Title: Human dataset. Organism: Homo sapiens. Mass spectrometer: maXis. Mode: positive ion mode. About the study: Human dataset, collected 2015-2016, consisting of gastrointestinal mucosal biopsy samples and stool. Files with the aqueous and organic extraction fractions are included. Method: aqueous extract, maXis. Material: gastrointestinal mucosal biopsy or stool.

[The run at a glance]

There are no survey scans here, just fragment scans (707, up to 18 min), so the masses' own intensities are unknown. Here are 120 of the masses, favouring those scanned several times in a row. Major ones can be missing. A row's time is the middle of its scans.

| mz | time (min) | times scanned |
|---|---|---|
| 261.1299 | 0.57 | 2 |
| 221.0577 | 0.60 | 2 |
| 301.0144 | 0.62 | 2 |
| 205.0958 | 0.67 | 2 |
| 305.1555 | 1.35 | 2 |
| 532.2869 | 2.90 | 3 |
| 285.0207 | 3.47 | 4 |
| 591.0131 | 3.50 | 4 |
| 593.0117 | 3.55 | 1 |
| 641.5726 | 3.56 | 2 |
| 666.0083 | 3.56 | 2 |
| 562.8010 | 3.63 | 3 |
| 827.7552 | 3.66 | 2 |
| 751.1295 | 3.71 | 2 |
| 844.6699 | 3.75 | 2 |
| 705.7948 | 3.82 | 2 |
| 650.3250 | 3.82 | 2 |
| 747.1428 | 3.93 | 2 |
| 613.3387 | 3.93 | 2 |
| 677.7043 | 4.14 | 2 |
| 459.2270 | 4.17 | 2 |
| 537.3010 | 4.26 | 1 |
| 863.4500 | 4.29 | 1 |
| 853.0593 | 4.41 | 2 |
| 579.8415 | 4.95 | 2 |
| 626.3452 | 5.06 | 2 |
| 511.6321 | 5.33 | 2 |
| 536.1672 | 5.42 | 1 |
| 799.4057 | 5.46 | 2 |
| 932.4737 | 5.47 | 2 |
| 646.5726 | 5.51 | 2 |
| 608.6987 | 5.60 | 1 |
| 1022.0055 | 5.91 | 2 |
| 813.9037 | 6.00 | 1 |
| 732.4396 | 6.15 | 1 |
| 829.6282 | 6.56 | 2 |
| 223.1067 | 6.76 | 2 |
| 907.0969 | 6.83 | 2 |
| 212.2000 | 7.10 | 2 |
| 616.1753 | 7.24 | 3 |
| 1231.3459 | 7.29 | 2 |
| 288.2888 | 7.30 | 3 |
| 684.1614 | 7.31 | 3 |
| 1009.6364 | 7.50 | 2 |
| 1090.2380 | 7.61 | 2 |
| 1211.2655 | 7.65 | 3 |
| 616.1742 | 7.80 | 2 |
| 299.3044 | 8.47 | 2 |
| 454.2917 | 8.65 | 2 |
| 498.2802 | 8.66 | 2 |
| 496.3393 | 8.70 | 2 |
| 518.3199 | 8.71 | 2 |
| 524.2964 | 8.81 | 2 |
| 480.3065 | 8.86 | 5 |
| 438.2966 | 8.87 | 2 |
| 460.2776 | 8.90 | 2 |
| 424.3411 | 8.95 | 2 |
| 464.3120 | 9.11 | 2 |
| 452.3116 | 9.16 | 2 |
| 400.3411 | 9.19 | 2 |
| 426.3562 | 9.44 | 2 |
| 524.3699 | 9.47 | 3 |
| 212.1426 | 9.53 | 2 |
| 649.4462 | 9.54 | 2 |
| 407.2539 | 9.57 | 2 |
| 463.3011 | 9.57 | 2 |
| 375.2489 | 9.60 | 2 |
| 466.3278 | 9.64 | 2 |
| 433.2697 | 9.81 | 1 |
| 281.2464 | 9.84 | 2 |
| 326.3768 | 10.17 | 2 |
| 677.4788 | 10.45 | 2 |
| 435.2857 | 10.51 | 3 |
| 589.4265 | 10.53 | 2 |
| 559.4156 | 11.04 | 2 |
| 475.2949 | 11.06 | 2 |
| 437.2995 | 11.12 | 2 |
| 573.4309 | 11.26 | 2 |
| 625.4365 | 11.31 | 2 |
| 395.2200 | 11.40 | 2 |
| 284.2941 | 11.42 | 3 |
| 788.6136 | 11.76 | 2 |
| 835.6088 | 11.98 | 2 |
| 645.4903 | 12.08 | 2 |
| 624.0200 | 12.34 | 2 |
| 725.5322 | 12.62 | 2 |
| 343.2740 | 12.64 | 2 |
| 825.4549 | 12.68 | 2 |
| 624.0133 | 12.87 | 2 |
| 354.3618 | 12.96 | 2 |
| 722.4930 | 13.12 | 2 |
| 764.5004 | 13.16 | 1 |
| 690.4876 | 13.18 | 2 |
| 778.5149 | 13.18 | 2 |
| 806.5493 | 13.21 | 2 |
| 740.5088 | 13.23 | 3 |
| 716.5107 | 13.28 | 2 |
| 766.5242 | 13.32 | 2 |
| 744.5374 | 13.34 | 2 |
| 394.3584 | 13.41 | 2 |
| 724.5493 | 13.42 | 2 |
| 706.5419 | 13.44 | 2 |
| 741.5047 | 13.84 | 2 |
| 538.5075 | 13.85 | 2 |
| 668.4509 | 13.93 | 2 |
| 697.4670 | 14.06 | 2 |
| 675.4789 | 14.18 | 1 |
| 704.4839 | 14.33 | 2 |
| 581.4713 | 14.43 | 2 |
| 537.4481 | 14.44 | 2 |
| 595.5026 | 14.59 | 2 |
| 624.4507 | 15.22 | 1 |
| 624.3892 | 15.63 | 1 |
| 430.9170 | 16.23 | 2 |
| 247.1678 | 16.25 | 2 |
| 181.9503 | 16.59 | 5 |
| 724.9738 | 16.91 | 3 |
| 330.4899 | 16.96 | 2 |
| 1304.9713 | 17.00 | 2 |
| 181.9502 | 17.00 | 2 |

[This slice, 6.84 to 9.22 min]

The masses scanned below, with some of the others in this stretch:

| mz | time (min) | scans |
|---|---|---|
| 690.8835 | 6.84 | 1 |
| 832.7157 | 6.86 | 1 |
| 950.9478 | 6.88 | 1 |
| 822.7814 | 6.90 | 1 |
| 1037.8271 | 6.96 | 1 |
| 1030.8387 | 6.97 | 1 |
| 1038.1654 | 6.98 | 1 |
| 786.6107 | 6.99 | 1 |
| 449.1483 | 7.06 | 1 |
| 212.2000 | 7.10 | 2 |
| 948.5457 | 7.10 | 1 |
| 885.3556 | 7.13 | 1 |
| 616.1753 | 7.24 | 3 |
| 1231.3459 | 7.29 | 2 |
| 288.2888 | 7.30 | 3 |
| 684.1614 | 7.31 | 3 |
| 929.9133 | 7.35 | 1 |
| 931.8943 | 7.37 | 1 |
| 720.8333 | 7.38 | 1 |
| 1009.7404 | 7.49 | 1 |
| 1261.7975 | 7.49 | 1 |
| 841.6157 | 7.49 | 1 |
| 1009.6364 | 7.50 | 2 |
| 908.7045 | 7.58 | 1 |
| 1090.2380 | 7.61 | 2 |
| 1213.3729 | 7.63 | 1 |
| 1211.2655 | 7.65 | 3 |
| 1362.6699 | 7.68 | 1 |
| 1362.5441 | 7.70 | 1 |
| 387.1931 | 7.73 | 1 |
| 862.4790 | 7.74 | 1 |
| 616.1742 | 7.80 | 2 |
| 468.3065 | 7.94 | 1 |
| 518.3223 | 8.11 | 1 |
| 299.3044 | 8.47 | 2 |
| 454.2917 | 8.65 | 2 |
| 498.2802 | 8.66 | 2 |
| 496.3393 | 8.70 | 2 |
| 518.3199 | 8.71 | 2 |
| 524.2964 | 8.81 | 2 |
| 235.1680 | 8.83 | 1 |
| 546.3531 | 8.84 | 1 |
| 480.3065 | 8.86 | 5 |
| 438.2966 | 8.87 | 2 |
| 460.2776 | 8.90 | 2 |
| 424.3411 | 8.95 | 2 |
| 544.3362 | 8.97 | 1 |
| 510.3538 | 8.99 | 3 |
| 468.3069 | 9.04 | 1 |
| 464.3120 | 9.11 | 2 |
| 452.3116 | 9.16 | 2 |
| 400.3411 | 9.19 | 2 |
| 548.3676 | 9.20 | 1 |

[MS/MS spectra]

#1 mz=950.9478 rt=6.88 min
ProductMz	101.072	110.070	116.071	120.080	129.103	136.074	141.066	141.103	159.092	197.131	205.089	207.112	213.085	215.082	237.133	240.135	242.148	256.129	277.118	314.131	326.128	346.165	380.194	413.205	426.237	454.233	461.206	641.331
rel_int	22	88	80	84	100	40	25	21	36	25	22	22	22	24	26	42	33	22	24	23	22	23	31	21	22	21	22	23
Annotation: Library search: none. No confident formula. Low-mass fragments fit 141.103 C7H13N2O+, 129.103 C6H13N2O+, 120.080 C8H10N+, 116.071 C5H10NO2+. Often a marker: 120.080 (phenylalanine immonium); isomers are possible.

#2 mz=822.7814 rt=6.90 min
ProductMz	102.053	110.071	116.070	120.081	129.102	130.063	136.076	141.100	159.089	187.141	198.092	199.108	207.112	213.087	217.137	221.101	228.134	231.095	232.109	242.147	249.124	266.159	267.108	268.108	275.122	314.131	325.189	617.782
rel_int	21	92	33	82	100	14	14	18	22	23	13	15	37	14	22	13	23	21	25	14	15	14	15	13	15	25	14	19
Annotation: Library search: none. No confident formula. Low-mass fragments fit 120.081 C8H10N+, 116.070 C5H10NO2+. Often a marker: 120.081 (phenylalanine immonium); isomers are possible.

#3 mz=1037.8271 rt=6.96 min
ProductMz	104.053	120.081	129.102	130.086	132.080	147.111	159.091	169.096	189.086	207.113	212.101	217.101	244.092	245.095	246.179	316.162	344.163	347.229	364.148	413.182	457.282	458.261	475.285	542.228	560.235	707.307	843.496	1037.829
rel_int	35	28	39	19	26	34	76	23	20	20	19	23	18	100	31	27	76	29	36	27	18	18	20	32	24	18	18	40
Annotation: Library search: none. No confident formula. Low-mass fragments fit 147.111 C6H15N2O2+, 120.081 C8H10N+. Often a marker: 120.081 (phenylalanine immonium); isomers are possible.

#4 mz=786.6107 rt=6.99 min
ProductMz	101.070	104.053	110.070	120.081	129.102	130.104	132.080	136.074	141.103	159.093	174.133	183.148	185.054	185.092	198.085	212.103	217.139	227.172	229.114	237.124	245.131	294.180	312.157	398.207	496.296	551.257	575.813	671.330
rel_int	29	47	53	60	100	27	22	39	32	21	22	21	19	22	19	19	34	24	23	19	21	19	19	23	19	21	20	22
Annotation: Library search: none. No confident formula. Low-mass fragments fit 174.133 C6H16N5O+, 141.103 C7H13N2O+, 132.080 C9H10N+, 120.081 C8H10N+, 101.070 C4H9N2O+. Often a marker: 120.081 (phenylalanine immonium); isomers are possible.

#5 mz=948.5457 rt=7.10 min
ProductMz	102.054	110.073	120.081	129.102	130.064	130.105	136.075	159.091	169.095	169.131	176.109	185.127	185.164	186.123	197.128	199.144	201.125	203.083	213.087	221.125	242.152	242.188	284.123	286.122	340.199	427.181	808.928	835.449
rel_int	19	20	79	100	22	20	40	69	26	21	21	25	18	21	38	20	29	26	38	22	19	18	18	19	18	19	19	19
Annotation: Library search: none. No confident formula. Low-mass fragments fit 120.081 C8H10N+, 102.054 C4H8NO2+. Often a marker: 120.081 (phenylalanine immonium); isomers are possible.

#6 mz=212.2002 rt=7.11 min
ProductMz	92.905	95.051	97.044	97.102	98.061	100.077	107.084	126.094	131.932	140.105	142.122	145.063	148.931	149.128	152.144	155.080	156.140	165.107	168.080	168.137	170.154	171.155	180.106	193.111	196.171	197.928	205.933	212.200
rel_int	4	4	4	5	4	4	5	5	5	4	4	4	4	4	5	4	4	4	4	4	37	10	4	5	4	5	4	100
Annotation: Likely formula C13H25NO ([M+H]+, ion C13H26NO+).

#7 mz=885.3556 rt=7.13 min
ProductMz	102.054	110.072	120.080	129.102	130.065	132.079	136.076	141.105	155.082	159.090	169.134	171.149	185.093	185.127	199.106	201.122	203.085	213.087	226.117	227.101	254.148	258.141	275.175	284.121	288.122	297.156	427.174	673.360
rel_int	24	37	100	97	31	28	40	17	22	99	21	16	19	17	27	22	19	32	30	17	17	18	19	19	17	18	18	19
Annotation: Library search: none. No confident formula. Low-mass fragments fit 136.076 C8H10NO+, 130.065 C9H8N+, 102.054 C4H8NO2+. Often a marker: 136.076 (tyrosine immonium), 130.065 (indole methylene); isomers are possible.

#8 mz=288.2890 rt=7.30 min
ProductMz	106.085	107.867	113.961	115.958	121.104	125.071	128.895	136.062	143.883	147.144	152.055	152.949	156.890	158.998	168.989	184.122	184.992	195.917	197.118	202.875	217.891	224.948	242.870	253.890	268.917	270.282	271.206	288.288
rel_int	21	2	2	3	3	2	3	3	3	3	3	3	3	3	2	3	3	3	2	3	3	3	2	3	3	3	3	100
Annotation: Ion formula C17H38NO2+; adduct and structure open.

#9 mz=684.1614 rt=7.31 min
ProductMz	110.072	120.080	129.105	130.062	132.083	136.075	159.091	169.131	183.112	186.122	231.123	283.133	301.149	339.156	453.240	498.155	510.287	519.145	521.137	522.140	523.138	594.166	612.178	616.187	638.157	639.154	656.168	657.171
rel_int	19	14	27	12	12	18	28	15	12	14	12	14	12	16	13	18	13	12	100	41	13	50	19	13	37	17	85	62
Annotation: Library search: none. No confident formula. Mass differences fit CO to 656.168, CH2O2 to 638.157.

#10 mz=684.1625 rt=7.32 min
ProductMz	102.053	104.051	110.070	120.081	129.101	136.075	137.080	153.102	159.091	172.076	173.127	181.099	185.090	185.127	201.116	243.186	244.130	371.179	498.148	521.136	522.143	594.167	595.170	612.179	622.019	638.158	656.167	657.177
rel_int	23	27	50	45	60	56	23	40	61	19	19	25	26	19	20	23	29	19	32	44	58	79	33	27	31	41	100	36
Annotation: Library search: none. No confident formula. Mass differences fit CO to 656.167, CH2O2 to 638.158. Low-mass fragments fit 120.081 C8H10N+, 102.053 C4H8NO2+. Often a marker: 120.081 (phenylalanine immonium); isomers are possible.

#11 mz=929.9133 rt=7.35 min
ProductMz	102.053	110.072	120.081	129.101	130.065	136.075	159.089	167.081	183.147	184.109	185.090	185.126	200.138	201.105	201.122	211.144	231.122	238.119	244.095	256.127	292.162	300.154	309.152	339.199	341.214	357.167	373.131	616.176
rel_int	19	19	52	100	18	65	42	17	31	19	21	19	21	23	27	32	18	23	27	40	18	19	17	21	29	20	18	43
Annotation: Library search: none. No confident formula. Low-mass fragments fit 130.065 C9H8N+, 120.081 C8H10N+. Often a marker: 130.065 (indole methylene), 120.081 (phenylalanine immonium); isomers are possible.

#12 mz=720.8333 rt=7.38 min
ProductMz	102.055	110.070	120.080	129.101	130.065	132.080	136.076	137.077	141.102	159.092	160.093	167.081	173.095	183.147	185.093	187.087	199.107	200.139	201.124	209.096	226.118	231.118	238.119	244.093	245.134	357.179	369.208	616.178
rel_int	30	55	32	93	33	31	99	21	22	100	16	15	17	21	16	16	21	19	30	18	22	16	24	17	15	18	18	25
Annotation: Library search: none. No confident formula. Low-mass fragments fit 132.080 C9H10N+, 130.065 C9H8N+, 120.080 C8H10N+, 102.055 C4H8NO2+. Often a marker: 130.065 (indole methylene), 120.080 (phenylalanine immonium); isomers are possible.

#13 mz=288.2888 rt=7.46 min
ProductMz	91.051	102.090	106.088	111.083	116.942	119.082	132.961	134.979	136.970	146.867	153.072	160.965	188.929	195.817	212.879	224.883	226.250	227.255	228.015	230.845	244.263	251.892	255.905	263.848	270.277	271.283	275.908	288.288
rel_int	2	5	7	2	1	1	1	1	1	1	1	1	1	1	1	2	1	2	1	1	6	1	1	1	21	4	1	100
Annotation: Ion formula C17H38NO2+; adduct and structure open. Confidence 0.98.
Structure candidates for C17H34O2 [M+NH4]+, most likely first:
- Methyl hexadecanoate, CCCCCCCCCCCCCCCC(=O)OC 0.24
- FA 17:0, CCCCCCCCCCCCCCCCC(=O)O 0.10
- not listed 0.66
Annotated peaks:
- 102.090 = C5H12NO+
- 244.263 = C15H34NO+
- 270.277 = C17H36NO+
- 288.288 = C17H38NO2+ precursor

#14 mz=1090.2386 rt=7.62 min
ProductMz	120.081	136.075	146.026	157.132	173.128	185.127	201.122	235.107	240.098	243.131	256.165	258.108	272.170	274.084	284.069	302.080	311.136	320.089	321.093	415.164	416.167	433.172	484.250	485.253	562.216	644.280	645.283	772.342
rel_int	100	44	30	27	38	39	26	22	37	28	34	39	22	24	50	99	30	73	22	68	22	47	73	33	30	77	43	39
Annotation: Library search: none. No confident formula. Low-mass fragments fit 120.081 C8H10N+. Often a marker: 120.081 (phenylalanine immonium); isomers are possible.

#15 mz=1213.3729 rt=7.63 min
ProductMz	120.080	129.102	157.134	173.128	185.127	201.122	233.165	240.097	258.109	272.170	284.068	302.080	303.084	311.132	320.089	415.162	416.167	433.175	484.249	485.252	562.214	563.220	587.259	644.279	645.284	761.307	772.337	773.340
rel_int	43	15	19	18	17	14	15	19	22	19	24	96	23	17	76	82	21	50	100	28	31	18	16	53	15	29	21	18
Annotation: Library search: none. No confident formula. Low-mass fragments fit 120.080 C8H10N+. Often a marker: 120.080 (phenylalanine immonium); isomers are possible.

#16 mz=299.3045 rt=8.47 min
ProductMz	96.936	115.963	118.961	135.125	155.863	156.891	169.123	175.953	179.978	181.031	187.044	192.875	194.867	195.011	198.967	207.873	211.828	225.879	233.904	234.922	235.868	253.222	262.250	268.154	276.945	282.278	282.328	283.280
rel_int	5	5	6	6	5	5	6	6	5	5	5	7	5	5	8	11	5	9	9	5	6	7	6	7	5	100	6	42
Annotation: Best ion formula, uncertain: C18H39N2O+. Confidence 0.85.
Structure candidates for C18H38N2O [M+H]+, most likely first:
- N-(4-aminobutyl)tetradecanamide, CCCCCCCCCCCCCC(=O)NCCCCN 0.11
- CCCCCCCCCCCCC(=O)NCCCCCN (in silico) 0.04
- CCCCCCCCCCCCCCC(=O)NCCCN (in silico) 0.03
- not listed 0.82
Annotated peaks:
- 282.278 = C18H36NO+

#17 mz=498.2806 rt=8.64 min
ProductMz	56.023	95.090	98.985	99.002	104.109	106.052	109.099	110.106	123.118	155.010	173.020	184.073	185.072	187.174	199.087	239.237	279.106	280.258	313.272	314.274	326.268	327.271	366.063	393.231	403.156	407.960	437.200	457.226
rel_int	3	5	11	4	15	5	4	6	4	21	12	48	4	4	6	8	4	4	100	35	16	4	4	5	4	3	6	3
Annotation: Probably LPS 16:0, C22H44NO9P, as [M+H]+. Confidence 0.89.
Annotated peaks:
- 98.985 = H4O4P+
- 155.010 = C3H8O5P+
- 173.020 = C3H10O6P+
- 184.073 = C5H15NO4P+
- 239.237 = C16H31O+
- 313.272 = C19H37O3+
- 326.268 = C19H36NO3+

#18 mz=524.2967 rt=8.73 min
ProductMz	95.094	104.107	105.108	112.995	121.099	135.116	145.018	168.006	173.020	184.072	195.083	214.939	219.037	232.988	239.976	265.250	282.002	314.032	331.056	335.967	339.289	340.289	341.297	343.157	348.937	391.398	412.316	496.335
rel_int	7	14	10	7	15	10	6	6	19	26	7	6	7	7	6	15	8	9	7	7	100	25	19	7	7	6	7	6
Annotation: Probably LPS 18:1, C24H46NO9P, as [M+H]+. Confidence 0.76.
Annotated peaks:
- 104.107 = C5H14NO+
- 135.116 = C10H15+
- 168.006 = C3H7NO5P+
- 173.020 = C3H10O6P+
- 184.072 = C5H15NO4P+
- 265.250 = C18H33O+
- 339.289 = C21H39O3+

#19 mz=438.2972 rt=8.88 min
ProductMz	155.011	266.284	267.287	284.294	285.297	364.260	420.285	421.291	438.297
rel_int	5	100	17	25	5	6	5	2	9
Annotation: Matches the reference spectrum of LPE O-16:1: C21H44NO6P, ion [M+H]+. Double-bond position and branching are not determined. Belongs to ether lysophosphatidylethanolamine.
Annotated peaks:
- 155.011 = C3H8O5P+
- 266.284 = C18H36N+
- 284.294 = C18H38NO+
- 364.260 = C18H39NO4P+
- 420.285 = C21H43NO5P+
- 438.297 = C21H45NO6P+ precursor

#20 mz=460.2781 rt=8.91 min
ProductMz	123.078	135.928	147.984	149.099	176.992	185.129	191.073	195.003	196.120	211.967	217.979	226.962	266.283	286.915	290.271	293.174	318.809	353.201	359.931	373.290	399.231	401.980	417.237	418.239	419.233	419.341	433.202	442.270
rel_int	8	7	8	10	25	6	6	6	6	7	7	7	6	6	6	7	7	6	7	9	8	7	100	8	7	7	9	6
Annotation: Appears at about the same time as scan 19, and together they fit one molecule, C21H44NO6P, as [M+H]+ there and [M+Na]+ here. Tentatively the lipid LPE O-16:1 (C21H44NO6P, [M+Na]+). Confidence 0.56.
Annotated peaks:
- 123.078 = C6H12NaO+
- 176.992 = C3H7NaO5P+
- 195.003 = C3H9NaO6P+
- 266.283 = C18H36N+
- 417.237 = C19H39NaO6P+
- 442.270 = C21H42NNaO5P+

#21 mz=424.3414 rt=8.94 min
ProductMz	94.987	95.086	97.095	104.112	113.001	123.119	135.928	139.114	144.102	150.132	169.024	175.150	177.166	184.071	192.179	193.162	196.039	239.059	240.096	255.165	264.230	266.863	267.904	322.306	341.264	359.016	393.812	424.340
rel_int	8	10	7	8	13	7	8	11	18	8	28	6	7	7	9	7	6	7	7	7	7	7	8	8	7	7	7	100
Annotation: Ion formula C25H46NO4+; adduct and structure open. This scan alone may not settle the call.

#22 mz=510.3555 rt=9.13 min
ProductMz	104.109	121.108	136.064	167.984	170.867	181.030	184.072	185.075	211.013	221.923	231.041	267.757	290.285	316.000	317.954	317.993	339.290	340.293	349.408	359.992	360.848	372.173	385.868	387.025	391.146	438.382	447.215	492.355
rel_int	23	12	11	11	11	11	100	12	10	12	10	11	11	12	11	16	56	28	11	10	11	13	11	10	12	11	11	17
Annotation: Best ion formula, uncertain: C25H53NO7P+.

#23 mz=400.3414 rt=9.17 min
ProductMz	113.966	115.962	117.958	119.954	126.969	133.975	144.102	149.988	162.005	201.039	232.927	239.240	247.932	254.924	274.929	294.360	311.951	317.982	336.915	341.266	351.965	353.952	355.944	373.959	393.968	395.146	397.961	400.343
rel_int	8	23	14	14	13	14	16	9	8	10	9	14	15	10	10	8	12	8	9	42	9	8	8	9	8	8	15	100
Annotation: Ion formula C23H46NO4+; adduct and structure open.

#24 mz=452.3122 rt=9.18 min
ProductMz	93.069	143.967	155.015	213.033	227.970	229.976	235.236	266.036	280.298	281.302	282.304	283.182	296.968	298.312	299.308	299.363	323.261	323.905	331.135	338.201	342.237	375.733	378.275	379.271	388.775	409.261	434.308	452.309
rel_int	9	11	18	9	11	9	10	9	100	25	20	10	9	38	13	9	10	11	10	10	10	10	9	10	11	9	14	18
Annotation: Best ion formula, uncertain: C22H47NO6P+.

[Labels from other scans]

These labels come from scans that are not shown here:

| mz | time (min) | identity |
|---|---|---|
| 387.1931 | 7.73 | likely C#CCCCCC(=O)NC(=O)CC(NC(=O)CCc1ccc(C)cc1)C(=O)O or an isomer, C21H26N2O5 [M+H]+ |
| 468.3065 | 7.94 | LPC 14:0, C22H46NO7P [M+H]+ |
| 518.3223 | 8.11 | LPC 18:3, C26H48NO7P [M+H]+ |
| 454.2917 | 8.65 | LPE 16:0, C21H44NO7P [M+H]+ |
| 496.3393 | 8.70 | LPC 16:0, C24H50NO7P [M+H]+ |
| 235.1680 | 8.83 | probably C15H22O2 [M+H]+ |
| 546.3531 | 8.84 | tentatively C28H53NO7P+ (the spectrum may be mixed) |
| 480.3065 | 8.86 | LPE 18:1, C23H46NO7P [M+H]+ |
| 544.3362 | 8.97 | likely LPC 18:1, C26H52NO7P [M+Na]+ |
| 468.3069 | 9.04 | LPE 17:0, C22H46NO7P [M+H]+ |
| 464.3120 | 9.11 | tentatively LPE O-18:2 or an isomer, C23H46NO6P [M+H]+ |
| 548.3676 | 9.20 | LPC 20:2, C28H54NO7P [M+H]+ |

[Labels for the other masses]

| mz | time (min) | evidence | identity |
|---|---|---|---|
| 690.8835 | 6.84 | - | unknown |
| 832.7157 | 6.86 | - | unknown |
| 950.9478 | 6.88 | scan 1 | unknown |
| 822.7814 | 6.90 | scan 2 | unknown |
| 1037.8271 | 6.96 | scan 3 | unknown |
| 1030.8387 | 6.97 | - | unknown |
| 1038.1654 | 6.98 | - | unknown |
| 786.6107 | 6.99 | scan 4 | unknown |
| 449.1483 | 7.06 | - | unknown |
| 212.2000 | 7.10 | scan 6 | probably C13H25NO [M+H]+ |
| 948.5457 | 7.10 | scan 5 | unknown |
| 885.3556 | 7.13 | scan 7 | unknown |
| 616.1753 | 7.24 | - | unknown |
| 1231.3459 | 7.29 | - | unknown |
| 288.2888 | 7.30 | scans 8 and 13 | probably C17H38NO2+ |
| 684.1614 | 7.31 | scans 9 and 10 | unknown |
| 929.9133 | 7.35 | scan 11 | unknown |
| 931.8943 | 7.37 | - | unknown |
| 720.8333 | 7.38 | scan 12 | unknown |
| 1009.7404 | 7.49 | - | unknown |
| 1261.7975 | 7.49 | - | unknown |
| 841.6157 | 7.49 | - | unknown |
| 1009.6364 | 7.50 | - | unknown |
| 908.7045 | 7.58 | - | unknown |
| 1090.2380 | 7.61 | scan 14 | unknown |
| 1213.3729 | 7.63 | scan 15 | unknown |
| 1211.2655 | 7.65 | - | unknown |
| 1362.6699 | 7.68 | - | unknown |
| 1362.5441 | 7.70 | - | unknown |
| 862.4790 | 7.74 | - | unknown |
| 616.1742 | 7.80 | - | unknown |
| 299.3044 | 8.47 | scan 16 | tentatively C18H39N2O+ |
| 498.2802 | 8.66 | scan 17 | likely LPS 16:0, C22H44NO9P [M+H]+ |
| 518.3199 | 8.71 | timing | probably [M+Na]+ of the molecule that gives 496.3393 (LPC 16:0) |
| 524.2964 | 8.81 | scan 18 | likely LPS 18:1, C24H46NO9P [M+H]+ |
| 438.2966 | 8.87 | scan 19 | putatively LPE O-16:1, C21H44NO6P [M+H]+ |
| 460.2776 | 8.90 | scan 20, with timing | probably [M+Na]+ of the molecule that gives 438.2966 (putatively LPE O-16:1) |
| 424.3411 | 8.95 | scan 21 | probably C25H46NO4+ |
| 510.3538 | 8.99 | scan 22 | tentatively C25H53NO7P+ |
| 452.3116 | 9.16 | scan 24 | tentatively C22H47NO6P+ |
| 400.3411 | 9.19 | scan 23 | probably C23H46NO4+ |

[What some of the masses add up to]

- At 8.70 min, 2 masses probably come from one molecule, LPC 16:0 (C24H50NO7P): 496.3393 [M+H]+ and 518.3199 [M+Na]+.
- At 8.87 min, 2 masses probably come from one molecule, putatively LPE O-16:1 (C21H44NO6P): 438.2966 [M+H]+ and 460.2776 [M+Na]+.